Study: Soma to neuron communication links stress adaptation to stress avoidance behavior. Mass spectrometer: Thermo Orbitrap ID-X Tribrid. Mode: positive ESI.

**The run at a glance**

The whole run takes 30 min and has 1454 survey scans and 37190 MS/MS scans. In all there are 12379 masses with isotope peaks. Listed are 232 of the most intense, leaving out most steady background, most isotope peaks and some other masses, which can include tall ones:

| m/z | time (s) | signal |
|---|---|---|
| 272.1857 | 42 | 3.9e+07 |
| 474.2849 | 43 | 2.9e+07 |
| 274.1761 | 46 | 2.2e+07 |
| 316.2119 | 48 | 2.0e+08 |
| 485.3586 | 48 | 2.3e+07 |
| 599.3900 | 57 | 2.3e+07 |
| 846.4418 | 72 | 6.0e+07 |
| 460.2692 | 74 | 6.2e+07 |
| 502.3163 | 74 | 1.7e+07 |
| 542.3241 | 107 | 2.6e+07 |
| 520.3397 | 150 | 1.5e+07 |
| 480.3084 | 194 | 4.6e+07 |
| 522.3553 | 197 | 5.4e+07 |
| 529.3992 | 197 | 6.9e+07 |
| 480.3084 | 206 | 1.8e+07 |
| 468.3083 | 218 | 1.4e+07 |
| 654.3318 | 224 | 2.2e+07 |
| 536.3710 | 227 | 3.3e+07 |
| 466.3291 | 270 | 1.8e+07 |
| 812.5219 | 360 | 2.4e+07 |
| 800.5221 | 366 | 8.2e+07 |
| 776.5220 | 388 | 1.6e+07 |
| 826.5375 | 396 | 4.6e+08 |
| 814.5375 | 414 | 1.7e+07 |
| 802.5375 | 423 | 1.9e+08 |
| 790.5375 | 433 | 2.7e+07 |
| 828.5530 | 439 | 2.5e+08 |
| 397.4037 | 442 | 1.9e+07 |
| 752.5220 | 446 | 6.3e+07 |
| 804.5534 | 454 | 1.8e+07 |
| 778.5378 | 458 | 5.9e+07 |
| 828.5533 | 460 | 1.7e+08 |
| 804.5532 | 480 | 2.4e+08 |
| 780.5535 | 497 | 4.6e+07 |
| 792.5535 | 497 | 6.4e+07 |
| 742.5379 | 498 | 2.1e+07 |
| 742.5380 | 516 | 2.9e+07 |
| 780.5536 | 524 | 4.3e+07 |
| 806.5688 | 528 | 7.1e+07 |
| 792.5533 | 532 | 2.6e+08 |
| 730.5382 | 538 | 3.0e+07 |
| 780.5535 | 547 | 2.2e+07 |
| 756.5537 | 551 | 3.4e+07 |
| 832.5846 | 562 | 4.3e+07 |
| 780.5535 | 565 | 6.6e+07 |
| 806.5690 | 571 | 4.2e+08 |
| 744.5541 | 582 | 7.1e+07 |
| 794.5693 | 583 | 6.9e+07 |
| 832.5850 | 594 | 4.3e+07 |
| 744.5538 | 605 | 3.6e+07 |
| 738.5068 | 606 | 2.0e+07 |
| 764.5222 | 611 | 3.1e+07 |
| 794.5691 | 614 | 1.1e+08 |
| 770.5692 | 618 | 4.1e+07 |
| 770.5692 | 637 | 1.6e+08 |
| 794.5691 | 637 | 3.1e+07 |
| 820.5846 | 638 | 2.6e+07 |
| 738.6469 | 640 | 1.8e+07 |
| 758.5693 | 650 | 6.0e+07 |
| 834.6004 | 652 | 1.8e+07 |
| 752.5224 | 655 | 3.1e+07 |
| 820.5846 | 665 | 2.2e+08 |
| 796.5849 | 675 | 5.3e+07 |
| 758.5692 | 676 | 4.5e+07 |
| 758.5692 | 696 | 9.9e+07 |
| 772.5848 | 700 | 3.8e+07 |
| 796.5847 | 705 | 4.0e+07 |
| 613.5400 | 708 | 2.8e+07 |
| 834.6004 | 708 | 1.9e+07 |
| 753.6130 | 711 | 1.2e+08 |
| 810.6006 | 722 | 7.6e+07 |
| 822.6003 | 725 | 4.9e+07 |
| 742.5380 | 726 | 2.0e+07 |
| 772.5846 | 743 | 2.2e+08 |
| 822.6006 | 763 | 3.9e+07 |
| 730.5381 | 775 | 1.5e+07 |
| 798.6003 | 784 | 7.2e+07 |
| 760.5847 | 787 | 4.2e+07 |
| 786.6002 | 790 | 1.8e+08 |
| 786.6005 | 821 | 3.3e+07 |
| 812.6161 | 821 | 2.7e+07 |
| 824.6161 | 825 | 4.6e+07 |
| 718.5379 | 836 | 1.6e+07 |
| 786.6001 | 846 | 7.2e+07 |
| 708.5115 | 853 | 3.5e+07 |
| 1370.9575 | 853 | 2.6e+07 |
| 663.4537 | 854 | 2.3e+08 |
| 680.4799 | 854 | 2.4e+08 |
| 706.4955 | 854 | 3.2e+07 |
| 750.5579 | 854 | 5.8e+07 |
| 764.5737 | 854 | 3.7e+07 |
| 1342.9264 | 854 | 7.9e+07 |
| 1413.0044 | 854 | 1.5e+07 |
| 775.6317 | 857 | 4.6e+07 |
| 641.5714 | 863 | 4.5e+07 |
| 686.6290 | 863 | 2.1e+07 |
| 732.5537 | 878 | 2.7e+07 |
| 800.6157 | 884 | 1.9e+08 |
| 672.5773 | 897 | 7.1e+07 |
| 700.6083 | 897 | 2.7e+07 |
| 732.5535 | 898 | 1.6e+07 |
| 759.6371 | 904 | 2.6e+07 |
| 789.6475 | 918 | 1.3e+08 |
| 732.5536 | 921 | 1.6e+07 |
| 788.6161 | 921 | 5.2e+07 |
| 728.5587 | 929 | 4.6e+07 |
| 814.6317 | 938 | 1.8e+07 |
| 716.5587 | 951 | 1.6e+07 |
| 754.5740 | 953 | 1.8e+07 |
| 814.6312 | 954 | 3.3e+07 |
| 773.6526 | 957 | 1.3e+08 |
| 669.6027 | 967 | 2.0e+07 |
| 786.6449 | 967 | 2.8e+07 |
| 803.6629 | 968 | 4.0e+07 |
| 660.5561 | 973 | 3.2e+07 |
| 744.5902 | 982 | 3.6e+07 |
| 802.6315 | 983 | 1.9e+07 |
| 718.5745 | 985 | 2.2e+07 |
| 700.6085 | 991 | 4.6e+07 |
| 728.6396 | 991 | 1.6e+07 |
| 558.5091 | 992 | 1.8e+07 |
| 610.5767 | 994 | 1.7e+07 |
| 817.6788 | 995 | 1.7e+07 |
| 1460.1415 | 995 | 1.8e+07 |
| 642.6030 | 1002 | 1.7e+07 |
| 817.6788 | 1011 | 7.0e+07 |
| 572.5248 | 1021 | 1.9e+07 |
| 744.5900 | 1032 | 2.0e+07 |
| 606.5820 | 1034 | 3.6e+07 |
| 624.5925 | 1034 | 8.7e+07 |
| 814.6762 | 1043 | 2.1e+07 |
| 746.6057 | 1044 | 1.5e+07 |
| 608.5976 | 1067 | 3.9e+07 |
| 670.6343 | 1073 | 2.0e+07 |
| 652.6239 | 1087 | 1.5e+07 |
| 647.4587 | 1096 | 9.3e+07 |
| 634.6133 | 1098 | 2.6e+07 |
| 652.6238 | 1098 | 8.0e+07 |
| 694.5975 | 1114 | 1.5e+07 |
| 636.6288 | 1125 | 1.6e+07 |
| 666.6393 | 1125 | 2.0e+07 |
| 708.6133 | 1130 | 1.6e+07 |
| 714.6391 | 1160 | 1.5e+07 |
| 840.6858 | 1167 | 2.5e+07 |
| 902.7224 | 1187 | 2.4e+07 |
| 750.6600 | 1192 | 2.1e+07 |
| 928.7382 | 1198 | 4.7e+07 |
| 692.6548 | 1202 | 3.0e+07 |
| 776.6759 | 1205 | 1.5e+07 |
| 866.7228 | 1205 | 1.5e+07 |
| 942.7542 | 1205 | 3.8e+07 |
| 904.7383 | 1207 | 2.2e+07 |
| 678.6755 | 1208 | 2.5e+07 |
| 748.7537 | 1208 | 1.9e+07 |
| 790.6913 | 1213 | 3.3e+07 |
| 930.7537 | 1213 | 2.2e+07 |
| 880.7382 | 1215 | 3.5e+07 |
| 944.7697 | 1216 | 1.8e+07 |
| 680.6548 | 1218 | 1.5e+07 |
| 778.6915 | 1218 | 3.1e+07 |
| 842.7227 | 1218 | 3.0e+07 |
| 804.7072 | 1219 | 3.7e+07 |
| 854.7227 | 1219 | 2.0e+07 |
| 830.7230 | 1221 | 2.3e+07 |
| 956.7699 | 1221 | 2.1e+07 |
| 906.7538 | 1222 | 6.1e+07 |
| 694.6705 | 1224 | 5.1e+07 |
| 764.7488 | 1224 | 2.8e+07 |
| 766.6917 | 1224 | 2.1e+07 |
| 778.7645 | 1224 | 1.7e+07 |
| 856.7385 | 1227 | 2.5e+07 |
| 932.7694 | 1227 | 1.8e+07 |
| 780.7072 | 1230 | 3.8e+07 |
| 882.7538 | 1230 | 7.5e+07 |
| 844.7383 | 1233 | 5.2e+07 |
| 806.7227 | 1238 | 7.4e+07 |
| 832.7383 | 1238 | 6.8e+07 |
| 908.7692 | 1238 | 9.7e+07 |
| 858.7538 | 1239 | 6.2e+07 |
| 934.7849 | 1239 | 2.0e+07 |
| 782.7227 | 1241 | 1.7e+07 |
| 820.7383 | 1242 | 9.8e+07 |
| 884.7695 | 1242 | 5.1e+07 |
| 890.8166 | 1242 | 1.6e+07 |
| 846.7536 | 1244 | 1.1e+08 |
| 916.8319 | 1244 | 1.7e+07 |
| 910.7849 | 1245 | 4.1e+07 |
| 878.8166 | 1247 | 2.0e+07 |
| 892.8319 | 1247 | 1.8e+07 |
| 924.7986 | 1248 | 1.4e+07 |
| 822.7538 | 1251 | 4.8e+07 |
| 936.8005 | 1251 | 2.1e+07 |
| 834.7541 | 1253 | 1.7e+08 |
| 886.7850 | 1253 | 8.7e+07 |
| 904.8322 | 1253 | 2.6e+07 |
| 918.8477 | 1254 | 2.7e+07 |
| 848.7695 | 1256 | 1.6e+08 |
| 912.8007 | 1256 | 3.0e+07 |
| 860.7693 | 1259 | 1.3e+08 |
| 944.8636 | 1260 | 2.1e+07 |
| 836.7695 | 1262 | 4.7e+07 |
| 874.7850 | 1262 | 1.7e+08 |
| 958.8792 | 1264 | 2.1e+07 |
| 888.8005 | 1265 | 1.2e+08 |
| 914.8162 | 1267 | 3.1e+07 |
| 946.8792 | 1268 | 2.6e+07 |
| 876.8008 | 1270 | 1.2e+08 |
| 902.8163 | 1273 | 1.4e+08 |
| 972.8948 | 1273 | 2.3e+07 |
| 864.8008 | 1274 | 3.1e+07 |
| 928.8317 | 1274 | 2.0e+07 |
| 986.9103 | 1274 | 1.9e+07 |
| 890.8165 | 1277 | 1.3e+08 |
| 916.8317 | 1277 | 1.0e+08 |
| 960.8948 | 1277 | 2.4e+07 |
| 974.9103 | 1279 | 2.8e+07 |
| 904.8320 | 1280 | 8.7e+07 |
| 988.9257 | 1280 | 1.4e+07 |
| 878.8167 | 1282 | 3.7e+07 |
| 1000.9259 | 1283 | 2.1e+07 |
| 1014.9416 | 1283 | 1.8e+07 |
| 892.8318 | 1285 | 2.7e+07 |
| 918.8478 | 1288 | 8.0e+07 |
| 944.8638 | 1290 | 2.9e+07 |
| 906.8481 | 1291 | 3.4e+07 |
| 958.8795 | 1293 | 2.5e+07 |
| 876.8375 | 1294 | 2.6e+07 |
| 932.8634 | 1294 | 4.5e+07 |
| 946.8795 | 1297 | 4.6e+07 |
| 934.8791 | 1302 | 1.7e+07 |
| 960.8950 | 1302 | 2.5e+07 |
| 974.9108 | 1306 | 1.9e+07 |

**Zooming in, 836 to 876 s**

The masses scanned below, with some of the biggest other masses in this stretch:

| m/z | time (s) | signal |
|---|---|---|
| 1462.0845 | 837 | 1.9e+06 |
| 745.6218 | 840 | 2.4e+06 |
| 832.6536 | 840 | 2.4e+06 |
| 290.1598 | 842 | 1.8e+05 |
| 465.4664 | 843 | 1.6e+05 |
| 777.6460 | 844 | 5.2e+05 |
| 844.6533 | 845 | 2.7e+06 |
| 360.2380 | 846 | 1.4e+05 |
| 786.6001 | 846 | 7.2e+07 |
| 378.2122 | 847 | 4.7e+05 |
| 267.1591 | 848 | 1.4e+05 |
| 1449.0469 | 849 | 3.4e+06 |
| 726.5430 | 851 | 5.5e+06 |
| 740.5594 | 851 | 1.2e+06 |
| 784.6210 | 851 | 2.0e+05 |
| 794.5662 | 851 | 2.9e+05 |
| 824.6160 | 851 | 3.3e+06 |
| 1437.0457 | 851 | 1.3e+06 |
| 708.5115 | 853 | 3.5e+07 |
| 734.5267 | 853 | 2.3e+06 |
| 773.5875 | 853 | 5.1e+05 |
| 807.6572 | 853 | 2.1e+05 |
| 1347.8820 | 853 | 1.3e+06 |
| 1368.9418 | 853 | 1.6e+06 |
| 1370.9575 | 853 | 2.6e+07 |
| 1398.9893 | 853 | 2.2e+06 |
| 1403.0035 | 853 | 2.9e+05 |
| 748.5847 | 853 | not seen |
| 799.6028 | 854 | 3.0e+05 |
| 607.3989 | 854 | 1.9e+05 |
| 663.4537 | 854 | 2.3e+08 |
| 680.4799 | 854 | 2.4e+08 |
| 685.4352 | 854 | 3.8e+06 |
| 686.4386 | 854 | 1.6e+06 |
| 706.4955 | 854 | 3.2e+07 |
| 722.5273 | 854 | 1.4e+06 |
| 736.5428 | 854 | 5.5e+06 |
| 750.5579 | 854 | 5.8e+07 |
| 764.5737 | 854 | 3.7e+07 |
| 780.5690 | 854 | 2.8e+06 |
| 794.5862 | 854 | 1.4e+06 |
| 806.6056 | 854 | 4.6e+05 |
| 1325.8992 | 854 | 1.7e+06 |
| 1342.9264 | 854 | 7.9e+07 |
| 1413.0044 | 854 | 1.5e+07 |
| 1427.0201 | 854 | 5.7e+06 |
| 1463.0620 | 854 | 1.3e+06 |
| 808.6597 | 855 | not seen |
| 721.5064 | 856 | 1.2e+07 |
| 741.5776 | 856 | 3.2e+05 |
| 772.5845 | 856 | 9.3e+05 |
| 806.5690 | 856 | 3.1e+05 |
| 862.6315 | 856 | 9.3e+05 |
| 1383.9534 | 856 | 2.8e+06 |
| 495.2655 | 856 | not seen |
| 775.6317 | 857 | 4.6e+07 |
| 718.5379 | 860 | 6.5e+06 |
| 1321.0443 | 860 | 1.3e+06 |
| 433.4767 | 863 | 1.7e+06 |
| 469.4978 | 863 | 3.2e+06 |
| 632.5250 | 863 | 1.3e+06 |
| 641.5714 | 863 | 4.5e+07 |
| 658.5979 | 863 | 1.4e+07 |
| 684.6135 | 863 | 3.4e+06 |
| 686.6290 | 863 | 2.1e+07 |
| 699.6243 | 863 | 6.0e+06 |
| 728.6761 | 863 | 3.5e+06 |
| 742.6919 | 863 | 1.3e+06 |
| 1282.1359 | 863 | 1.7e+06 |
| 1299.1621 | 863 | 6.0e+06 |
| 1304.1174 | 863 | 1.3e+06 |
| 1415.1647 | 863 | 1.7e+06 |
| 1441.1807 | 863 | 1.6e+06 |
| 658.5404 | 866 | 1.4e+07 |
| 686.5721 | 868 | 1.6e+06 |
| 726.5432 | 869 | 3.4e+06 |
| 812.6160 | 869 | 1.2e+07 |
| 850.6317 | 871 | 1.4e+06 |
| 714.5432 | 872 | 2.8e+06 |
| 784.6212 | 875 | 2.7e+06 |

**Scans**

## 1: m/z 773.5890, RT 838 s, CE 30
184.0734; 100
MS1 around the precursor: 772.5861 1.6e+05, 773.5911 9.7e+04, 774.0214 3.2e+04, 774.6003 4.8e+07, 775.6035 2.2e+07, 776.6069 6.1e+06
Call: [M+H]+ of C43H82NO8P; probably PE-NMe2(18:0/18:2(9Z,12Z)), CCCCCC=CCC=CCCCCCCCC(=O)OC(COC(=O)CCCCCCCCCCCCCCCCC)COP(=O)(O)OCCN(C)C or a near isomer. Likely class: Glycerophospholipids. The selected precursor is its M+1 isotope peak.

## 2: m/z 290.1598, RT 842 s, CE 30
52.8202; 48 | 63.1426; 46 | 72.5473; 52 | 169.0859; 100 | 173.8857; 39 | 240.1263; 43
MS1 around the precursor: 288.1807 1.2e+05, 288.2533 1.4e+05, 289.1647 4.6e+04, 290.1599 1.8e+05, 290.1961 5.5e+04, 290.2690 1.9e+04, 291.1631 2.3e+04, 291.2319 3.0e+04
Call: Ion formula probably C13H24NO6+. Much of the strong signal is not assigned to this ion.

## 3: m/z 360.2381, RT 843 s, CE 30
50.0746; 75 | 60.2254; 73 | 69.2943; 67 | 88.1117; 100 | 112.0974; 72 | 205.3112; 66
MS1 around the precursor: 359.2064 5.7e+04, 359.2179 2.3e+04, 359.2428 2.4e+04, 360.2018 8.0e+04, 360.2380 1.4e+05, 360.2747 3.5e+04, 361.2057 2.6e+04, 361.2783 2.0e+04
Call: Ion formula probably C18H34NO6+. This scan alone may not settle the call. Much of the strong signal is not assigned to this ion.

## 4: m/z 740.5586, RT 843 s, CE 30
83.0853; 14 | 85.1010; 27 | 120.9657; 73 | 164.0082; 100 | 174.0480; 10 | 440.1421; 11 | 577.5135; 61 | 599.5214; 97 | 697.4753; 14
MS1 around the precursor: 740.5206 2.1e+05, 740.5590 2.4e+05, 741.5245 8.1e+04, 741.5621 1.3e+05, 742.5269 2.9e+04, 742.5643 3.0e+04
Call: Small ions: 85.1010 C6H13+, 83.0853 C6H11+.

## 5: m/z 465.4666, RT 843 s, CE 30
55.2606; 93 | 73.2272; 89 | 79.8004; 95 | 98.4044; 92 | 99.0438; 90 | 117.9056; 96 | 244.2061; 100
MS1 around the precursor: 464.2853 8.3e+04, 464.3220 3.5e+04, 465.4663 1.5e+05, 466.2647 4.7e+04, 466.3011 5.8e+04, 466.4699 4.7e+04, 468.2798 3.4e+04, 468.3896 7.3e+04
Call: Ion formula probably C31H61O2+. Another ion of the same compound would help confirm this. Much of the strong signal is not assigned to this ion.

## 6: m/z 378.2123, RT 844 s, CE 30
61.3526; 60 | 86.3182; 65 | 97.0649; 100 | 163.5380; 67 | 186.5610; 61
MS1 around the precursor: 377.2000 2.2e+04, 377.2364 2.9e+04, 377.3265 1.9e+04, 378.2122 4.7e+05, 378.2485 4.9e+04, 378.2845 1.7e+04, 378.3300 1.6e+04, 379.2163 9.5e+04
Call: Ion formula probably C17H32NO8+. This scan alone may not settle the call. Much of the strong signal is not assigned to this ion.

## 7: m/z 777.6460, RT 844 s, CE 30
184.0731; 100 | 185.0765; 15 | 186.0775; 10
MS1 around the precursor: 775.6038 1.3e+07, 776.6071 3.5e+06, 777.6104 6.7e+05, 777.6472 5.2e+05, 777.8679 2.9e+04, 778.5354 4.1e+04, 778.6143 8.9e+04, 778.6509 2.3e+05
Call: Likely the lipid PC O-35:1 (C43H86NO7P, [M+NH4]+). The spectrum may be mixed.
Fragment ions:
  184.0731 = C5H15NO4P+

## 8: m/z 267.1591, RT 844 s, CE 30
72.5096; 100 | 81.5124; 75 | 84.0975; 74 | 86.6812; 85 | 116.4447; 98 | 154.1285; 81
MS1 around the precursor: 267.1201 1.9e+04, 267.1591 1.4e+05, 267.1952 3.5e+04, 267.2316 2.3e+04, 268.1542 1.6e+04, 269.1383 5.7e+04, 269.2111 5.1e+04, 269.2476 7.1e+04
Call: Ion formula probably C15H23O4+. This scan alone may not settle the call. Much of the strong signal is not assigned to this ion.

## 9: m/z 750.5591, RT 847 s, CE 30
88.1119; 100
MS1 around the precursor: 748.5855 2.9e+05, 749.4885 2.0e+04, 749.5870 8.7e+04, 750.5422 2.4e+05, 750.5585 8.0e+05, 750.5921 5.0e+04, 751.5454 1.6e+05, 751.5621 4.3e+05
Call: Small ions: 88.1119 C5H14N+. Candidate ion formulas, none certain: C47H77NO4P+ 0.09.

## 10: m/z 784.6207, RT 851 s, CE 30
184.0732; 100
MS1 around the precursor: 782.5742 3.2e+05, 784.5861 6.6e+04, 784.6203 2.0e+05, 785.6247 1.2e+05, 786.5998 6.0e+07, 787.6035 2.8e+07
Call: Ion C45H87NO7P+, likely [M+H]+ of C45H86NO7P; structure open. Likely class: Glycerophospholipids.
Fragment ions:
  184.0732 = C5H15NO4P+

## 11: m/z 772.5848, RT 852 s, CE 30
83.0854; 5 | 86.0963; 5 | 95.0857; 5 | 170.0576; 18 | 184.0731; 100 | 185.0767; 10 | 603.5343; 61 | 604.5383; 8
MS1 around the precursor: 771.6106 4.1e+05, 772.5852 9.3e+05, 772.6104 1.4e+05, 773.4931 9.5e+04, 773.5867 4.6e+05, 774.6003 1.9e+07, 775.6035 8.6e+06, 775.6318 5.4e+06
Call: Ion formula C43H83NO8P+; adduct and structure open. Likely class: Glycerophospholipids.
Fragment ions:
  83.0854 = C6H11+
  86.0963 = C5H12N+
  95.0857 = C7H11+
  170.0576 = C4H13NO4P+
  184.0731 = C5H15NO4P+
  603.5343 = C39H71O4+

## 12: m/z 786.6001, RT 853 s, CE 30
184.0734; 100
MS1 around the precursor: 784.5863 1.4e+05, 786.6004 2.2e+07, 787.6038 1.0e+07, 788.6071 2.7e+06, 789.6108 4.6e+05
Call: Ion formula C44H85NO8P+; adduct and structure open. Likely class: Glycerophospholipids.
Fragment ions:
  184.0734 = C5H15NO4P+

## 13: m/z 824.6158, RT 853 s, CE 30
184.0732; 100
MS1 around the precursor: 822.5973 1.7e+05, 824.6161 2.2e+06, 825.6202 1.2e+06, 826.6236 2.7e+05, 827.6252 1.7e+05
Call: Ion C47H87NO8P+, likely [M+H]+ of C47H86NO8P; structure open. Likely class: Glycerophospholipids.
Fragment ions:
  184.0732 = C5H15NO4P+

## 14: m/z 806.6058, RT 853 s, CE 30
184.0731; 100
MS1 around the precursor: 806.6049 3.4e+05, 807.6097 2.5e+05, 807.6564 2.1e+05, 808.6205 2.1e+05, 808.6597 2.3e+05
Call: Ion formula C47H85NO7P+; adduct and structure open. Likely class: Glycerophospholipids.
Fragment ions:
  184.0731 = C5H15NO4P+

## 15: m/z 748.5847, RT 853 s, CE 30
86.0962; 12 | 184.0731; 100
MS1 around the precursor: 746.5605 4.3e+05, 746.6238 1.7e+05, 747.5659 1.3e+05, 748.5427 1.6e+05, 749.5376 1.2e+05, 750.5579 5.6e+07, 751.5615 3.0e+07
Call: PC 33:0, C41H82NO8P, [M+H]+; phosphatidylcholine by its class-specific fragments.
Fragment ions:
  86.0962 = C5H12N+
  184.0731 = C5H15NO4P+

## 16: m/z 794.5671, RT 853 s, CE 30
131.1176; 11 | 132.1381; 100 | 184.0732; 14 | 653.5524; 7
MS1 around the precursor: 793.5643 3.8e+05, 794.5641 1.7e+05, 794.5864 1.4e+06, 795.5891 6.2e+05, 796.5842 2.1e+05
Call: Ion formula C43H82NNaO8P+; adduct and structure open. Likely class: Glycerophospholipids. Another ion of the same compound would help confirm this.
Fragment ions:
  132.1381 = C7H18NO+

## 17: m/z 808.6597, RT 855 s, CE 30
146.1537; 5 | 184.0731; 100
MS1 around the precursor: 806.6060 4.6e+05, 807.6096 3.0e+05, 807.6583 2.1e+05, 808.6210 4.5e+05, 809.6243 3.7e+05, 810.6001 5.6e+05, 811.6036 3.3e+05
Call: Ion formula C44H92N2O8P+; adduct and structure open. Likely class: Glycerophospholipids. The selected precursor is its M+1 isotope peak.

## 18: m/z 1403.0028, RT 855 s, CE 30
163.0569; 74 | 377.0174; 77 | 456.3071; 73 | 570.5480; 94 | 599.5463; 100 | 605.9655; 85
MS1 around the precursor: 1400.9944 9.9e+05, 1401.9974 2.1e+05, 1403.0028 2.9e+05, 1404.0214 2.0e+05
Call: Ion formula probably C72H132N13O14+. This scan alone may not settle the call. Much of the strong signal is not assigned to this ion.

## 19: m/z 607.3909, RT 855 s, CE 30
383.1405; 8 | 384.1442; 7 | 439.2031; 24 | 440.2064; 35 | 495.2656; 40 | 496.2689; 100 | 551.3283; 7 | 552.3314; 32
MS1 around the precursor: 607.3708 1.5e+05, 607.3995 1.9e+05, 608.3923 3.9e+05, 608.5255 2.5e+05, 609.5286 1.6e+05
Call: Ion formula probably C38H56O4P+. This scan alone may not settle the call.

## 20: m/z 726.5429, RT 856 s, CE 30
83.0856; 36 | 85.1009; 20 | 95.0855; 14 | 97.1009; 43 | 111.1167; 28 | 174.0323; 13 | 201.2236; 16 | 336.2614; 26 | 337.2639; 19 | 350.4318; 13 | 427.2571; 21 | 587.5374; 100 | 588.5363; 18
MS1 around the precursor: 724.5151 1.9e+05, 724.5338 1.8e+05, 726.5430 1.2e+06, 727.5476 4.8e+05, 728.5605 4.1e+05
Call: Ion formula C41H77NO7P+; adduct and structure open. Likely class: Glycerophospholipids.
Fragment ions:
  83.0856 = C6H11+
  85.1009 = C6H13+
  95.0855 = C7H11+
  97.1009 = C7H13+
  111.1167 = C8H15+
  587.5374 = C39H71O3+

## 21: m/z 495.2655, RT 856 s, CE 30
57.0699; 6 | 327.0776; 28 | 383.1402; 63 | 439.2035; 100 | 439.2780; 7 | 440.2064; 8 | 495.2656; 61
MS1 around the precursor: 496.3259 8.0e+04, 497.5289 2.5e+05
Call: Ion formula C30H40O4P+; adduct and structure open. Likely class: Organic phosphoric acids and derivatives.
Fragment ions:
  57.0699 = C4H9+
  327.0776 = C18H16O4P+
  383.1402 = C22H24O4P+
  439.2035 = C26H32O4P+ (loss of C4H8)
  495.2656 = C30H40O4P+ (precursor)

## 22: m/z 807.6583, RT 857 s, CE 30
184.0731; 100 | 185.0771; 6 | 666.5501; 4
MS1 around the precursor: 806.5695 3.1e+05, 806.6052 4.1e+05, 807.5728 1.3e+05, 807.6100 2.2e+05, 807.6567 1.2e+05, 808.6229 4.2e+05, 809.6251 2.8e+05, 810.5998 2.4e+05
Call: Ion formula C44H92N2O8P+; adduct and structure open. Likely class: Glycerophospholipids.
Fragment ions:
  184.0731 = C5H15NO4P+

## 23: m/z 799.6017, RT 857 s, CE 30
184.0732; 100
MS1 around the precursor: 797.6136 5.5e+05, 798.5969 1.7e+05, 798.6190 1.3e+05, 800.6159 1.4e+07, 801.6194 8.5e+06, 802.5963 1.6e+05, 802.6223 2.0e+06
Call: Ion formula probably C45H85NO8P+. The selected precursor is its M+1 isotope peak.

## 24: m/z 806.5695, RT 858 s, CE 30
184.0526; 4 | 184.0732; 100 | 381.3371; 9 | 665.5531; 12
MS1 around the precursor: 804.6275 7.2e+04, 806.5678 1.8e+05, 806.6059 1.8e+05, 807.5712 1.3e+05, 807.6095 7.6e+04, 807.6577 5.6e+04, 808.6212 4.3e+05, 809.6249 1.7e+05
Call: Ion formula C46H81NO8P+; adduct and structure open. Likely class: Glycerophospholipids.
Fragment ions:
  184.0732 = C5H15NO4P+

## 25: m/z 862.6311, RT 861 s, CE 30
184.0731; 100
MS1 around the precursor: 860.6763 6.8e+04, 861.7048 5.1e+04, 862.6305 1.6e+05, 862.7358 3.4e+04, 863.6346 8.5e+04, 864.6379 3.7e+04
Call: Ion C50H89NO8P+, likely [M+H]+ of C50H88NO8P; structure open. Likely class: Glycerophospholipids.
Fragment ions:
  184.0731 = C5H15NO4P+

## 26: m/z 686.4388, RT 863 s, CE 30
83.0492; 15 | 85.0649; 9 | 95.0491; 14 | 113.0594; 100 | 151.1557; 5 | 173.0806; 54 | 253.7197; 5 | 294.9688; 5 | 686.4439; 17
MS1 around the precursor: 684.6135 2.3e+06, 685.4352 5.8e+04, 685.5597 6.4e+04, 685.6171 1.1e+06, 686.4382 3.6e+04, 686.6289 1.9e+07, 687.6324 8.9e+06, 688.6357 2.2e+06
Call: Small ions: 173.0806 C8H13O4+, 113.0594 C6H9O2+, 95.0491 C6H7O+, 85.0649 C5H9O+, 83.0492 C5H7O+. The spectrum may be mixed.

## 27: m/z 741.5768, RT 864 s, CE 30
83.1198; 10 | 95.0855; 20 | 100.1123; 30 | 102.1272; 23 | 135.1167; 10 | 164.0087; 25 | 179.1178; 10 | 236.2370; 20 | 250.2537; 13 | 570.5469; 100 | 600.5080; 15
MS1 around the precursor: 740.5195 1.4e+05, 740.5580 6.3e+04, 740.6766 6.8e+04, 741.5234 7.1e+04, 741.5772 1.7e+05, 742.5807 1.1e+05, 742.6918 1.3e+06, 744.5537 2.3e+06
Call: Small ions: 135.1167 C10H15+, 102.1272 C6H16N+, 100.1123 C6H14N+, 95.0855 C7H11+.

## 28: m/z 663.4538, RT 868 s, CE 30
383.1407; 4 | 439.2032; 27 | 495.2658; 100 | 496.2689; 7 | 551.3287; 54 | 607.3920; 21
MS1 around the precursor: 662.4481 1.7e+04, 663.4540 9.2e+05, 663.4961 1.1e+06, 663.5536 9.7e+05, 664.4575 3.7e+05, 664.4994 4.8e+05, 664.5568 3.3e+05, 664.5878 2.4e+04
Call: Level 2: Tris(2,4-di-tert-butylphenyl)phosphate | C42H63O4P | [M+H]+ | CC(C)(C)c1ccc(OP(=O)(Oc2ccc(C(C)(C)C)cc2C(C)(C)C)Oc2ccc(C(C)(C)C)cc2C(C)(C)C)c(C(C)(C)C)c1 A positional isomer or stereoisomer could give the same spectrum. (Organic phosphoric acids and derivatives).
Fragment ions:
  383.1407 = C22H24O4P+
  439.2032 = C26H32O4P+
  495.2658 = C30H40O4P+
  551.3287 = C34H48O4P+

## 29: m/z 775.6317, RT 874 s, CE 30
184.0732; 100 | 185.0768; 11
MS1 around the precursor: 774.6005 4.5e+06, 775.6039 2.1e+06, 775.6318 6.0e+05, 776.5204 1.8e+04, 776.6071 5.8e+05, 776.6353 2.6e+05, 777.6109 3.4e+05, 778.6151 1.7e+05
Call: Likely the lipid SM 38:1;O3 (C43H88N2O7P, [M]+). The spectrum may be mixed.
Fragment ions:
  184.0732 = C5H15NO4P+

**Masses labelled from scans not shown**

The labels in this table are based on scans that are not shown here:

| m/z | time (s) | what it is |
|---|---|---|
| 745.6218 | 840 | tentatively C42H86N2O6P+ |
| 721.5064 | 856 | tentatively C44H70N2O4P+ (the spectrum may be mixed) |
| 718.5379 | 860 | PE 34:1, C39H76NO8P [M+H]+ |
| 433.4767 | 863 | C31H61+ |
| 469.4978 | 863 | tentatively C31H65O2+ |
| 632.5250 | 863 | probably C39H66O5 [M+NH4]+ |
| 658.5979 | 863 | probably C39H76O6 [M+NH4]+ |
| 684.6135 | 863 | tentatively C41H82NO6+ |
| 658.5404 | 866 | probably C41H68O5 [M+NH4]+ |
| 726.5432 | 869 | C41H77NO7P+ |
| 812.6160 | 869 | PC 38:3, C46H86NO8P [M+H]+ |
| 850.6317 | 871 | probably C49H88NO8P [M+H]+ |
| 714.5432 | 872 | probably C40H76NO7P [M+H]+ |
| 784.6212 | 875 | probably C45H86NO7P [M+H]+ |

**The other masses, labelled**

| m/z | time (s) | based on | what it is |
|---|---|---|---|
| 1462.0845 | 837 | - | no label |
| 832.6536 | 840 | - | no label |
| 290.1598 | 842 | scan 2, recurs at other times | tentatively C13H24NO6+ (the spectrum may be mixed) (perhaps background, or a peak's tail) |
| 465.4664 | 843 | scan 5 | tentatively C31H61O2+ (the spectrum may be mixed) |
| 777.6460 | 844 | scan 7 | likely PC O-35:1, C43H86NO7P [M+NH4]+ (the spectrum may be mixed) |
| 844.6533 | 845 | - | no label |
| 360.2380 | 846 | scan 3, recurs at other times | tentatively C18H34NO6+ (the spectrum may be mixed) (perhaps background, or a peak's tail) |
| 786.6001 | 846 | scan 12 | C44H85NO8P+ |
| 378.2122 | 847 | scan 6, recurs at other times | tentatively C17H32NO8+ (the spectrum may be mixed) (perhaps background, or a peak's tail) |
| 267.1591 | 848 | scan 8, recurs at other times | tentatively C15H23O4+ (the spectrum may be mixed) (perhaps background, or a peak's tail) |
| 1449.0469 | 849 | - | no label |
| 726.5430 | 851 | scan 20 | C41H77NO7P+ |
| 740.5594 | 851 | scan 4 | no label |
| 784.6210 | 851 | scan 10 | probably C45H86NO7P [M+H]+ |
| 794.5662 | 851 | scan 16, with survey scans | probably an isotope peak of 793.5645, and not the ion that its scan alone suggests |
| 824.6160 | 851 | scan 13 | probably C47H86NO8P [M+H]+ |
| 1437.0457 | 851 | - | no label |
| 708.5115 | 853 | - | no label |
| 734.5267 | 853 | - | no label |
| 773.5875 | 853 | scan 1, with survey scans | probably an isotope peak of 772.5845 |
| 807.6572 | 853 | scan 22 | C44H92N2O8P+ |
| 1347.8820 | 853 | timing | probably [2M+Na]+ of the molecule that gives 663.4537 (putatively Tris(2,4-di-tert-butylphenyl)phosphate), usually a lab contaminant |
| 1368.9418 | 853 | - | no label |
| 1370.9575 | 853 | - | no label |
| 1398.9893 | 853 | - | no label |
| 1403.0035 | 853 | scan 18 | tentatively C72H132N13O14+ (the spectrum may be mixed) |
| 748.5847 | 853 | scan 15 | PC 33:0, C41H82NO8P [M+H]+ (not in the survey scan, so doubtful) |
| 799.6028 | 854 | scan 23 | perhaps an isotope peak of C45H85NO8P+ |
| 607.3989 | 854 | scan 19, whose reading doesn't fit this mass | no label |
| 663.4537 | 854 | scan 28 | putatively Tris(2,4-di-tert-butylphenyl)phosphate, C42H63O4P [M+H]+, usually a lab contaminant |
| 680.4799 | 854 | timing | probably [M+NH4]+ of the molecule that gives 663.4537 (putatively Tris(2,4-di-tert-butylphenyl)phosphate), usually a lab contaminant |
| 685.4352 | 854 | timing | probably [M+Na]+ of the molecule that gives 663.4537 (putatively Tris(2,4-di-tert-butylphenyl)phosphate), usually a lab contaminant |
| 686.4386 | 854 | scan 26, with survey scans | probably an isotope peak of 685.4352 |
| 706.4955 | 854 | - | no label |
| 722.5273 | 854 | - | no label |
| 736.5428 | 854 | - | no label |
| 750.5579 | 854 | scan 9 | no label |
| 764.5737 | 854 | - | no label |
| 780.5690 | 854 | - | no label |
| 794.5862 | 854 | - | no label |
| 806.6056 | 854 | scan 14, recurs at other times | C47H85NO7P+ (perhaps background, or a peak's tail) |
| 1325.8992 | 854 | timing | probably [2M+H]+ of the molecule that gives 663.4537 (putatively Tris(2,4-di-tert-butylphenyl)phosphate), usually a lab contaminant |
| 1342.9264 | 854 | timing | probably [2M+NH4]+ of the molecule that gives 663.4537 (putatively Tris(2,4-di-tert-butylphenyl)phosphate), usually a lab contaminant |
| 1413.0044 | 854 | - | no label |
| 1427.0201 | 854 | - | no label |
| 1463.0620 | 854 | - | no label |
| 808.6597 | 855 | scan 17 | perhaps an isotope peak of C44H92N2O8P+ (not in the survey scan, so doubtful) |
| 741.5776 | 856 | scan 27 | no label |
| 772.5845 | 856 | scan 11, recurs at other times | C43H83NO8P+ (perhaps background, or a peak's tail) |
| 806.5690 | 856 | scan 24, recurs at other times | C46H81NO8P+ (perhaps background, or a peak's tail) |
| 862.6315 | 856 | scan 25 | probably C50H88NO8P [M+H]+ |
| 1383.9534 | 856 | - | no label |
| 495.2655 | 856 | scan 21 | C30H40O4P+ (not in the survey scan, so doubtful) |
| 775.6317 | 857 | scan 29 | likely SM 38:1;O3, C43H88N2O7P [M]+ (the spectrum may be mixed) |
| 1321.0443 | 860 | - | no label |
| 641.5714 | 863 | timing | probably [M+H]+ of the molecule that gives 658.5979 (C39H76O6) |
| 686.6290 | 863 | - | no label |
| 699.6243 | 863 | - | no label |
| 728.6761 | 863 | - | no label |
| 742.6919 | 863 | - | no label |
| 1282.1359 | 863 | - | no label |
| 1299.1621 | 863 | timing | probably [2M+NH4]+ of the molecule that gives 658.5979 (C39H76O6) |
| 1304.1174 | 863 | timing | probably [2M+Na]+ of the molecule that gives 658.5979 (C39H76O6) |
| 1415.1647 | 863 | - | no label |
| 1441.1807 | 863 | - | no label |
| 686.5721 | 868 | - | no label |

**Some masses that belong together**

- At 854 s, 6 masses probably come from one molecule, putatively Tris(2,4-di-tert-butylphenyl)phosphate (C42H63O4P), usually a lab contaminant: 663.4537 [M+H]+, 685.4352 [M+Na]+, 680.4799 [M+NH4]+, 1325.8992 [2M+H]+, 1347.8820 [2M+Na]+ and 1342.9264 [2M+NH4]+.
- At 863 s, 4 masses probably come from one molecule, C39H76O6: 658.5979 [M+NH4]+, 641.5714 [M+H]+, 1304.1174 [2M+Na]+ and 1299.1621 [2M+NH4]+.